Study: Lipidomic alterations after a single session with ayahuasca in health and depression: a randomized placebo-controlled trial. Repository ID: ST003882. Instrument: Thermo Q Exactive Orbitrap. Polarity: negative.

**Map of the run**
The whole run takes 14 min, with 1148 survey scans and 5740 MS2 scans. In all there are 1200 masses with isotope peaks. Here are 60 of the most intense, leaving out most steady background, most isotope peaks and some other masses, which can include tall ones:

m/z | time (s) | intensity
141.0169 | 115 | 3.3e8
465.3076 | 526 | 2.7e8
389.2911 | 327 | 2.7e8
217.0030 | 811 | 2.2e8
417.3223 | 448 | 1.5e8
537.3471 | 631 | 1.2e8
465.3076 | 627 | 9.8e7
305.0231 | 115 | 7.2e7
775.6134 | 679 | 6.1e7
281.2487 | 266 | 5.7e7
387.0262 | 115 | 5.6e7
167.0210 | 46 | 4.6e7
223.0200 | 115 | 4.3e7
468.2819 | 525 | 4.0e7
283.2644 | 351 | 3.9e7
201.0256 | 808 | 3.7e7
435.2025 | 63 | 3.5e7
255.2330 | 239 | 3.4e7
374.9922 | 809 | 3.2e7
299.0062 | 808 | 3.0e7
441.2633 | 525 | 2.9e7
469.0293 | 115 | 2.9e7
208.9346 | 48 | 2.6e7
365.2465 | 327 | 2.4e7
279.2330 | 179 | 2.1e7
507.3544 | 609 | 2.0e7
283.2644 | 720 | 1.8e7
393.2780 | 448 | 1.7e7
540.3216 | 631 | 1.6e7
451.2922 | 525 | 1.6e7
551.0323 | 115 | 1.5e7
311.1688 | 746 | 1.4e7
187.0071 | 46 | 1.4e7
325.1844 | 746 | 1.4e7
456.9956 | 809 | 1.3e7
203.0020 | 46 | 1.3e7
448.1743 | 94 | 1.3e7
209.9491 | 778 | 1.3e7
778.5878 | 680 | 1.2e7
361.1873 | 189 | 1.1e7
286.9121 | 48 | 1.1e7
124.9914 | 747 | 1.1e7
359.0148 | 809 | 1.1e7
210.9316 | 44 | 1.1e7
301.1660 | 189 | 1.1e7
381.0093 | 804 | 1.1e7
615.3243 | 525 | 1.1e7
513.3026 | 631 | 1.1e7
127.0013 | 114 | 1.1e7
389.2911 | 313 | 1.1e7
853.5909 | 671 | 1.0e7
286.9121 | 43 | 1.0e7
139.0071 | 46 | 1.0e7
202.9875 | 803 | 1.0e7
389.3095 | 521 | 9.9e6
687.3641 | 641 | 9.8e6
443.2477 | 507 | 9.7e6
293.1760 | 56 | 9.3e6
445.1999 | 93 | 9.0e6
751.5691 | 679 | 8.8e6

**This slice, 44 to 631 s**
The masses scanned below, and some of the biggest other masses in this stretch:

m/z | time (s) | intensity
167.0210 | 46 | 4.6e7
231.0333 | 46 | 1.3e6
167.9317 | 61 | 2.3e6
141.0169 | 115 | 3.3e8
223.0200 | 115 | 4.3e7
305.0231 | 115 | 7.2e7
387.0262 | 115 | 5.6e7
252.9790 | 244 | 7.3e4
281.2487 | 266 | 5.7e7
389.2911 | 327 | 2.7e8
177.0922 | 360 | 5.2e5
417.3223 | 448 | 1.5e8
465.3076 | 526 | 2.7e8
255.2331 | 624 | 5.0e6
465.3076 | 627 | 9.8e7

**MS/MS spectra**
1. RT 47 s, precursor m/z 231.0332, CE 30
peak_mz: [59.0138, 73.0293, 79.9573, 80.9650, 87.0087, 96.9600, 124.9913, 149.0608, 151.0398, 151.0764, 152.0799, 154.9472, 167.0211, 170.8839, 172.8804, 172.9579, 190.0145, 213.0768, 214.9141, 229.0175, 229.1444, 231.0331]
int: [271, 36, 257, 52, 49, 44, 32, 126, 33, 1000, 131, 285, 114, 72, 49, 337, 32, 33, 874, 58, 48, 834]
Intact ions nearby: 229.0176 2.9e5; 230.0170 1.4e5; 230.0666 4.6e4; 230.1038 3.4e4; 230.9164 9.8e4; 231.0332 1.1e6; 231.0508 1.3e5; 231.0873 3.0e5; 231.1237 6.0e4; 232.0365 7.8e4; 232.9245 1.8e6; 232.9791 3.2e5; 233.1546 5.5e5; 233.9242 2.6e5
C9H11O5S-; most likely C9H12O5S as [M-H]-. No structure assigned.

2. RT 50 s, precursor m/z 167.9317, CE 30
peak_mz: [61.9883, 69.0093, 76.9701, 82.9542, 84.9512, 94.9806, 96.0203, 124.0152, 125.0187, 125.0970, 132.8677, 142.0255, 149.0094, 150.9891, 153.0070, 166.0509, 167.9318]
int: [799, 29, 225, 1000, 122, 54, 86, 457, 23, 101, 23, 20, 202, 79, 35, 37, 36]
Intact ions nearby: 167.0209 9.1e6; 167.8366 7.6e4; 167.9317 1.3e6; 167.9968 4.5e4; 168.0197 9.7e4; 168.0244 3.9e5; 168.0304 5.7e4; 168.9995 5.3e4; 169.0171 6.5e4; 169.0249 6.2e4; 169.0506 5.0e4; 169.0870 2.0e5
No confident match or formula.

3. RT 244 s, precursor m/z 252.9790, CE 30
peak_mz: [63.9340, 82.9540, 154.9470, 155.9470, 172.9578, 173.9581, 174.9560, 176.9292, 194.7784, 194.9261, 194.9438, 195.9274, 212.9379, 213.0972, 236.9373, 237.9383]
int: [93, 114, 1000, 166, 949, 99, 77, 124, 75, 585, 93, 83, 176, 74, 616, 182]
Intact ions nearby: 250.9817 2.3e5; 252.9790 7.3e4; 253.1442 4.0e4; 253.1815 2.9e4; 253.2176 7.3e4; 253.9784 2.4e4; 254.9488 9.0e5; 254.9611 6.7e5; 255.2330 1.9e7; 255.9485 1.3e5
Likely inorganic or metal-containing ion. The spectrum may be mixed.

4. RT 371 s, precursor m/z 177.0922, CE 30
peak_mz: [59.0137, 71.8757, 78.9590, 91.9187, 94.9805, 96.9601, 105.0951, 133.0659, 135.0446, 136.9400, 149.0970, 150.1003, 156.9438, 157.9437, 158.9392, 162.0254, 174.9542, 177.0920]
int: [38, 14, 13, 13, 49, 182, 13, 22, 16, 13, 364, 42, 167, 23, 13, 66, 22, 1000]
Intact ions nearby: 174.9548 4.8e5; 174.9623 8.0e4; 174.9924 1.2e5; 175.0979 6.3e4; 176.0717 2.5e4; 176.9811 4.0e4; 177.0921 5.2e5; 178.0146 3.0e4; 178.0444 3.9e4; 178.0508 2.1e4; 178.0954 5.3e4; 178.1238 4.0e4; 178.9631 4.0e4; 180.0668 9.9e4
C11H13O2-; most likely C11H14O2 as [M-H]-. No structure assigned.

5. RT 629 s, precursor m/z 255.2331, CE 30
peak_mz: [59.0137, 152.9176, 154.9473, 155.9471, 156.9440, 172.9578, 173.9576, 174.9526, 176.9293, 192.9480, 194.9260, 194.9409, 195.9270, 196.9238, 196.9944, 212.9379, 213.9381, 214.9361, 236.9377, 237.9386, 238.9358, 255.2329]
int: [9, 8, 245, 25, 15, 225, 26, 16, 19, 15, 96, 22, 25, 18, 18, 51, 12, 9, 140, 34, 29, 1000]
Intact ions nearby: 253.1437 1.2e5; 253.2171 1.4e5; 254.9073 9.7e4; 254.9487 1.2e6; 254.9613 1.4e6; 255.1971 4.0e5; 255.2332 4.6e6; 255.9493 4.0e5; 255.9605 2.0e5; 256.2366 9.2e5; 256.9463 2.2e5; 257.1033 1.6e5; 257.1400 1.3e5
The ion is C16H31O2-.

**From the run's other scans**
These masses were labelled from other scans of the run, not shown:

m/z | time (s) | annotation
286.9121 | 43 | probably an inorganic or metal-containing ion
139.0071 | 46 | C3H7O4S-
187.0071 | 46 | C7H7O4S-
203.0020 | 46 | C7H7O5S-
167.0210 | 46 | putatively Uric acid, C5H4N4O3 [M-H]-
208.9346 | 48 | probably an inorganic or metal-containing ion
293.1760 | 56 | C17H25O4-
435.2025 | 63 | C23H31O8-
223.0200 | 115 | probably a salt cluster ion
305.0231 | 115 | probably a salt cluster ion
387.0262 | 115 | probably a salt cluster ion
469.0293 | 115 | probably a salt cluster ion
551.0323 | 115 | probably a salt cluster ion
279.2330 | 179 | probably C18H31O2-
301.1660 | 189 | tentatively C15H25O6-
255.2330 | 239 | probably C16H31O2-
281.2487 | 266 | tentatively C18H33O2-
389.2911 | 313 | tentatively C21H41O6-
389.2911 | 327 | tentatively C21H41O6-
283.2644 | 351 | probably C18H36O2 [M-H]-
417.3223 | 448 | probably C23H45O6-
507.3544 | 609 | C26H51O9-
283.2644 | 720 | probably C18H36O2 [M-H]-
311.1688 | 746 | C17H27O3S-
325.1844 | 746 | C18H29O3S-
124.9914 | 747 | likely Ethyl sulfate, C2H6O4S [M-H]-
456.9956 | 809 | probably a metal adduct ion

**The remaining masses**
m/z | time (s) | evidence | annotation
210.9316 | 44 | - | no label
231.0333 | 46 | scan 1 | probably C9H12O5S [M-H]-
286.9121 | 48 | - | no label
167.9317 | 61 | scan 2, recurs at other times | no label (perhaps background, or a peak's tail)
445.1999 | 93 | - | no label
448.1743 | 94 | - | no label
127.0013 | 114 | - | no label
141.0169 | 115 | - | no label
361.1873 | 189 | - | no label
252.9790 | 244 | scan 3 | probably an inorganic or metal-containing ion
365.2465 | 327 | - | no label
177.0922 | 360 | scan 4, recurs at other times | probably C11H14O2 [M-H]- (perhaps background, or a peak's tail)
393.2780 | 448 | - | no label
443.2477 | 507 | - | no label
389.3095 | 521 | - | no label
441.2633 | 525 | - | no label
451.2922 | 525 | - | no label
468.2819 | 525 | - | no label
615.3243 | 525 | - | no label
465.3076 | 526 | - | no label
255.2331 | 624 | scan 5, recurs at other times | probably C16H31O2- (perhaps background, or a peak's tail)
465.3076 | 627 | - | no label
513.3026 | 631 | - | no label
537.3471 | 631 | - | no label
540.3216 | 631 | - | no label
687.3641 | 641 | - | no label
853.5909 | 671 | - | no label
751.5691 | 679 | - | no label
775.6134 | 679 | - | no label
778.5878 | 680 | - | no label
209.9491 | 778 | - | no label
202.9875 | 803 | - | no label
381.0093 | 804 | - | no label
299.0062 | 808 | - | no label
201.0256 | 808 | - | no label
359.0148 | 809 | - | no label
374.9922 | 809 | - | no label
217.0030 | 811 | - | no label